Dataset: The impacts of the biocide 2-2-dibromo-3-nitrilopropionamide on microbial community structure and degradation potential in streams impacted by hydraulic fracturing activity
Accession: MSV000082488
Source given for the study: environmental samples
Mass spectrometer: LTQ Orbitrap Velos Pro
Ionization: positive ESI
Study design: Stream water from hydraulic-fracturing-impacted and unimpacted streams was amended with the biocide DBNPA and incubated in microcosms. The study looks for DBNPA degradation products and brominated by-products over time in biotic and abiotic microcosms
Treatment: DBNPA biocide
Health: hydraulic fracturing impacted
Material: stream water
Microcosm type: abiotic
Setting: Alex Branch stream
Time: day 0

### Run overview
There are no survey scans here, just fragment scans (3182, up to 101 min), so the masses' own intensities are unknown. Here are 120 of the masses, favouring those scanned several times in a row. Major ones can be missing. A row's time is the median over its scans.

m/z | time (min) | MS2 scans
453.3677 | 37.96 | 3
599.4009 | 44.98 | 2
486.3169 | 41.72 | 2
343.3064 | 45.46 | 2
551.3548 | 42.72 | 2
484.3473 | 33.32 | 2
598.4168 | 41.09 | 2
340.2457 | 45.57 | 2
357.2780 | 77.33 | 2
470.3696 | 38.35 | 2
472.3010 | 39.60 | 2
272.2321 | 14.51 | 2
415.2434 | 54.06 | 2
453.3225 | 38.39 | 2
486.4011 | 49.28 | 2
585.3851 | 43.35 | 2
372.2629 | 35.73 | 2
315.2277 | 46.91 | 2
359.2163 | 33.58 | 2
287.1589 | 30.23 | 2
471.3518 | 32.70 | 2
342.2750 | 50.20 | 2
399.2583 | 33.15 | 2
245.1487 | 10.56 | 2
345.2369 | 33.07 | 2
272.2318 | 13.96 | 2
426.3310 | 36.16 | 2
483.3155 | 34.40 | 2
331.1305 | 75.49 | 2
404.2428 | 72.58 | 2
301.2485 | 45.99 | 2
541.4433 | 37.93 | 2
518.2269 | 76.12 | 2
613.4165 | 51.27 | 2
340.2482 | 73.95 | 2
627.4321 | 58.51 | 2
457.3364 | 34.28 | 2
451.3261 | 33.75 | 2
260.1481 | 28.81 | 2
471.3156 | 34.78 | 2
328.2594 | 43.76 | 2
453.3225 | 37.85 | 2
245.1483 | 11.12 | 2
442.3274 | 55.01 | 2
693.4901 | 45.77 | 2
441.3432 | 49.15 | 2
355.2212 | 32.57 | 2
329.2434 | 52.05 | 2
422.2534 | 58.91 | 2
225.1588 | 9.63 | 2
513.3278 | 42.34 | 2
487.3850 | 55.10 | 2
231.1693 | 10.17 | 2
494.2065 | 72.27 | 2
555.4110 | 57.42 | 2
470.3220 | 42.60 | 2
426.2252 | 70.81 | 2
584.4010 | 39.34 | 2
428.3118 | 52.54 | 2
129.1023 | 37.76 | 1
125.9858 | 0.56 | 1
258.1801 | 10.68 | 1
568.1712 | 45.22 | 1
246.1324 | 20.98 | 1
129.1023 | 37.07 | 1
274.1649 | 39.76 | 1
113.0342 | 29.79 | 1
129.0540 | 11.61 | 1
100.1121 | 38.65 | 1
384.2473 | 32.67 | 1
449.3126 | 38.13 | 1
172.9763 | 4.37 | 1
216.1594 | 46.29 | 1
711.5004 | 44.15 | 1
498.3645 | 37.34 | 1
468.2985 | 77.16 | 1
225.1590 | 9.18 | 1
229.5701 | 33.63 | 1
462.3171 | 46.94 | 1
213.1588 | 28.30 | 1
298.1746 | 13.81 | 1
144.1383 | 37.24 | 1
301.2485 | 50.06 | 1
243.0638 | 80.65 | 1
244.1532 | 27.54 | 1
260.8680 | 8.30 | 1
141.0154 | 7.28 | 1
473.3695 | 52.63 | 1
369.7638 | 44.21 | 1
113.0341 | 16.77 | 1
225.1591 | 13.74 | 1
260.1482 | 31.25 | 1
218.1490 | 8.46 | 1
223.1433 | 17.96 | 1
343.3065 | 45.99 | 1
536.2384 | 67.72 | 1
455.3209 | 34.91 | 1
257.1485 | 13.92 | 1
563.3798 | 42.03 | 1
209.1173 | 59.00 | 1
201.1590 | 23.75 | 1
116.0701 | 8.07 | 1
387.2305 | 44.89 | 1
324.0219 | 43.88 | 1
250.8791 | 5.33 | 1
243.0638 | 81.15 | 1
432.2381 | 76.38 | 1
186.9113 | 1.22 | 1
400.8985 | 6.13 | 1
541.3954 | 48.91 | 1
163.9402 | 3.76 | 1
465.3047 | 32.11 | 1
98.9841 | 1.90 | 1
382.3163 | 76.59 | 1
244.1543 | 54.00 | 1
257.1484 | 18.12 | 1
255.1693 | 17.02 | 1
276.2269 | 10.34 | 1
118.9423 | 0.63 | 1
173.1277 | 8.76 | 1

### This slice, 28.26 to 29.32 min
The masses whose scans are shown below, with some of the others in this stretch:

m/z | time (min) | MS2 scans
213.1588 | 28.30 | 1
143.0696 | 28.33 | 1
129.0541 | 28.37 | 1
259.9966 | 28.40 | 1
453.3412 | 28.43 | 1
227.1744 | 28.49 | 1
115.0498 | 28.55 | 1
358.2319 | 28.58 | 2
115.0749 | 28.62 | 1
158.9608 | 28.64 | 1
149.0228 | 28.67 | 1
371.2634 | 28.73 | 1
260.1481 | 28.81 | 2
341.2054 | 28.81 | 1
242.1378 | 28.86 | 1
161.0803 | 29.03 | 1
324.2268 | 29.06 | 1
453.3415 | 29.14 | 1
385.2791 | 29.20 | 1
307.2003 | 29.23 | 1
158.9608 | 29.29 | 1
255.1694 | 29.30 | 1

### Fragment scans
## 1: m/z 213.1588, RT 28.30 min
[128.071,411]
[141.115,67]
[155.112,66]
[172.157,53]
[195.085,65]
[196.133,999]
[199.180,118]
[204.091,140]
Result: Composition C11H21N2O2+; not identified further.
Fragment ions:
  196.133 C11H18NO2+ (NH3 lost)
  128.071 C6H10NO2+ (C5H11N lost)

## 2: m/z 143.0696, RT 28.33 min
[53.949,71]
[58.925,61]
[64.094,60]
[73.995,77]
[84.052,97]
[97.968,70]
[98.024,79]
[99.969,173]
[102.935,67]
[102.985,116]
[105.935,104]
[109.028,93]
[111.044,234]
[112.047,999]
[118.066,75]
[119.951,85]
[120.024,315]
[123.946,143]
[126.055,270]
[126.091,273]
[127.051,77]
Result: Mass differences fit CH4O to 111.044.

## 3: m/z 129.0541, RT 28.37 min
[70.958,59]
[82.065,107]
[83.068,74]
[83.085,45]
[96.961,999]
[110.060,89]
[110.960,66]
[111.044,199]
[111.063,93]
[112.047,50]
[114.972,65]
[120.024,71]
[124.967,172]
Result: Mass differences fit H2O to 111.044.

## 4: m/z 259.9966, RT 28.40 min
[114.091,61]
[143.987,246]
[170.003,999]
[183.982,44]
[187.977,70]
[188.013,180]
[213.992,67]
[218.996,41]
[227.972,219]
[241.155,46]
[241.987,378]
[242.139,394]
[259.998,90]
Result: Mass differences fit H2O to 241.987, CH4O to 227.972.

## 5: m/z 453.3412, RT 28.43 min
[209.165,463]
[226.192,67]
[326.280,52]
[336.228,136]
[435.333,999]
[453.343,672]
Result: Composition C24H45N4O4+; not identified further.
Fragment ions:
  453.343 C24H45N4O4+ precursor
  435.333 C24H43N4O3+ (H2O lost)
  336.228 C18H30N3O3+
  326.280 C18H36N3O2+
  226.192 C12H24N3O+
  209.165 C12H21N2O+

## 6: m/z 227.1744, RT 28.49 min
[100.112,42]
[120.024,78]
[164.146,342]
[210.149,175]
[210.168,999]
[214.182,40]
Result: Ion formula probably C12H23N2O2+. Possibly formed in the source. Some main peaks are unassigned, so the spectrum may be mixed.

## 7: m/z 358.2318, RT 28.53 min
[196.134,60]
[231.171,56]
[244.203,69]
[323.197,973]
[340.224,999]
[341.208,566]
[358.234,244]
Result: Likely formula C17H31N3O5 ([M+H]+, ion C17H32N3O5+).
Fragment ions:
  358.234 C17H32N3O5+ precursor
  341.208 C17H29N2O5+ (NH3 lost)
  340.224 C17H30N3O4+ (H2O lost)
  323.197 C17H27N2O4+ (H2O + NH3 lost)
  244.203 C12H26N3O2+
  231.171 C11H23N2O3+
  196.134 C11H18NO2+

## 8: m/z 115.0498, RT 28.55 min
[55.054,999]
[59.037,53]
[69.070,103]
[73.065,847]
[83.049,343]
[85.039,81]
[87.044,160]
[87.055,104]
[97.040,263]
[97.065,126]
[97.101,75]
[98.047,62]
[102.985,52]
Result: Ion formula probably C4H7N2O2+.

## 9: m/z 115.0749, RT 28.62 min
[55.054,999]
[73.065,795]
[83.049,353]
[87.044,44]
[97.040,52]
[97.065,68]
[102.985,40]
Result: Composition C6H11O2+; not identified further.
Fragment ions:
  97.065 C6H9O+ (H2O lost)
  87.044 C4H7O2+ (C2H4 lost)
  83.049 C5H7O+ (CH4O lost)
  73.065 C4H9O+ (C2H2O lost)
  55.054 C4H7+ (C2H4O2 lost)

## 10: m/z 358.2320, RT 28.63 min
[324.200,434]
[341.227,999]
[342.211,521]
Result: Ion formula probably C17H32N3O5+. This scan alone may not settle the call. Some main peaks are unassigned, so the spectrum may be mixed.

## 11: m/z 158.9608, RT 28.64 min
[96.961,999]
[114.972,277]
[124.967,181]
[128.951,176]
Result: Likely inorganic or metal-containing ion.

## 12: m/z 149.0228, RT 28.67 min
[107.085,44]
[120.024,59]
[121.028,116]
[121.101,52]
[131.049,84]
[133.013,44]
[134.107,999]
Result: Ion formula probably C8H5O3+. Some main peaks are unassigned, so the spectrum may be mixed.

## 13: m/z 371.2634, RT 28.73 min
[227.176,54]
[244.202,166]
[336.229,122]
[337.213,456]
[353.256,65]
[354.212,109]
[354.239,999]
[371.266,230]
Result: [M+H]+ of C18H34N4O4; a weak lead is N'-[6-[(6-amino-6-oxohexanoyl)amino]hexyl]hexanediamide, NC(=O)CCCCC(=O)NCCCCCCNC(=O)CCCCC(N)=O or something close to it.
Candidates for C18H34N4O4 [M+H]+, with the chance of each:
  N'-[6-[(6-amino-6-oxohexanoyl)amino]hexyl]hexanediamide, NC(=O)CCCCC(=O)NCCCCCCNC(=O)CCCCC(N)=O 0.39
  not listed 0.61
Fragment ions:
  371.266 C18H35N4O4+ precursor
  354.239 C18H32N3O4+ (NH3 lost)
  353.256 C18H33N4O3+ (H2O lost)
  336.229 C18H30N3O3+ (H2O + NH3 lost)
  244.202 C12H26N3O2+
  227.176 C12H23N2O2+

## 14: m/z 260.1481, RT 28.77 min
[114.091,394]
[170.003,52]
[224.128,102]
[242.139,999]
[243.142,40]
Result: Likely formula C12H21NO5 ([M+H]+, ion C12H22NO5+).
Fragment ions:
  242.139 C12H20NO4+ (H2O lost)
  224.128 C12H18NO3+ (2 H2O lost)
  114.091 C6H12NO+

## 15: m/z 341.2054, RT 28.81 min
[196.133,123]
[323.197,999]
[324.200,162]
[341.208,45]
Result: Mass differences fit H2O to 323.197. Formula candidates: C17H29N2O5+ 0.80. The first would be C17H28N2O5 as [M+H]+. Assuming C17H29N2O5+: peaks explained: 323.197 C17H27N2O4+, 196.133 C11H18NO2+.

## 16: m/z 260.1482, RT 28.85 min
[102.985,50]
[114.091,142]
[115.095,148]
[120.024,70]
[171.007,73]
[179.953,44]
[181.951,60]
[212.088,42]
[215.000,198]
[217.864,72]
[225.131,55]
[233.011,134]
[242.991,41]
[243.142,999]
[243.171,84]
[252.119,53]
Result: Ion formula probably C12H22NO5+. This ion alone may not settle the call. Some main peaks are unassigned, so the spectrum may be mixed.

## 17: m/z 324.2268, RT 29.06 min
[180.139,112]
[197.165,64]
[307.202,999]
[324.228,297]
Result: Composition C17H30N3O3+; not identified further.
Fragment ions:
  324.228 C17H30N3O3+ precursor
  307.202 C17H27N2O3+ (NH3 lost)
  197.165 C11H21N2O+
  180.139 C11H18NO+

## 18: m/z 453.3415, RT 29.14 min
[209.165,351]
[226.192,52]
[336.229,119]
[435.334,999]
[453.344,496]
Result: Composition C24H45N4O4+; not identified further.
Fragment ions:
  453.344 C24H45N4O4+ precursor
  435.334 C24H43N4O3+ (H2O lost)
  336.229 C18H30N3O3+
  226.192 C12H24N3O+
  209.165 C12H21N2O+

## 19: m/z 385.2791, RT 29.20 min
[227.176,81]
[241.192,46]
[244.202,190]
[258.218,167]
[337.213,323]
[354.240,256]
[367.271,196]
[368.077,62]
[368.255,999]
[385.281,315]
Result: Likely formula C19H36N4O4 ([M+H]+, ion C19H37N4O4+).
Fragment ions:
  385.281 C19H37N4O4+ precursor
  368.255 C19H34N3O4+ (NH3 lost)
  367.271 C19H35N4O3+ (H2O lost)
  354.240 C18H32N3O4+ (CH5N lost)
  258.218 C13H28N3O2+
  244.202 C12H26N3O2+
  241.192 C13H25N2O2+
  227.176 C12H23N2O2+

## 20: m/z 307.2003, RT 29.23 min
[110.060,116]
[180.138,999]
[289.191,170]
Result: Composition C17H27N2O3+; not identified further.
Fragment ions:
  289.191 C17H25N2O2+ (H2O lost)
  180.138 C11H18NO+
  110.060 C6H8NO+

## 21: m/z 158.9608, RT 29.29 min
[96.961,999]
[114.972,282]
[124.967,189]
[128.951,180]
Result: Likely inorganic or metal-containing ion.

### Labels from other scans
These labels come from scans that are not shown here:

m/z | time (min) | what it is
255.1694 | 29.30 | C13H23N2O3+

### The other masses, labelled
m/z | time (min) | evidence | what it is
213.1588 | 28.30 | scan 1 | C11H21N2O2+
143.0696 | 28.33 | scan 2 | unknown
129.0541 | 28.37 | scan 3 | unknown
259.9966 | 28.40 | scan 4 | unknown
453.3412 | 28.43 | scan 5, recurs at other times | C24H45N4O4+ (perhaps background, or a peak's tail)
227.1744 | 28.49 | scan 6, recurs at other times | tentatively C12H23N2O2+ (the spectrum may be mixed) (perhaps background, or a peak's tail)
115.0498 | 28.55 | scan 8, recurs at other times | tentatively C4H7N2O2+ (perhaps background, or a peak's tail)
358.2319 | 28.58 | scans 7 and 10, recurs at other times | probably C17H31N3O5 [M+H]+ (perhaps background, or a peak's tail)
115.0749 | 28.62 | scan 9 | C6H11O2+
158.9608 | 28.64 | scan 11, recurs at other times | probably an inorganic or metal-containing ion (perhaps background, or a peak's tail)
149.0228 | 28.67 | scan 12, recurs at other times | tentatively C8H5O3+ (the spectrum may be mixed) (perhaps background, or a peak's tail)
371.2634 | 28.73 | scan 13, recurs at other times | tentatively N'-[6-[(6-amino-6-oxohexanoyl)amino]hexyl]hexanediamide or an isomer, C18H34N4O4 [M+H]+, usually a lab contaminant (perhaps background, or a peak's tail)
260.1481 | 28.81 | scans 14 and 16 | probably C12H21NO5 [M+H]+
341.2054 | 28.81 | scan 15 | unknown
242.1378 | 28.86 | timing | probably [M+H-H2O]+ of the molecule that gives 260.1481 (C12H21NO5)
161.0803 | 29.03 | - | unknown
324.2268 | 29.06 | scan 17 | C17H30N3O3+
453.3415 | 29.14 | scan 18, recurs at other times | C24H45N4O4+ (perhaps background, or a peak's tail)
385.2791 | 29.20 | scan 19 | probably C19H36N4O4 [M+H]+
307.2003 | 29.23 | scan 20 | C17H27N2O3+
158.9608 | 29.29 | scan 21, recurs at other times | probably an inorganic or metal-containing ion (perhaps background, or a peak's tail)

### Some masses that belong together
- At 28.81 min, 2 masses probably come from one molecule, C12H21NO5: 260.1481 [M+H]+ and 242.1378 [M+H-H2O]+.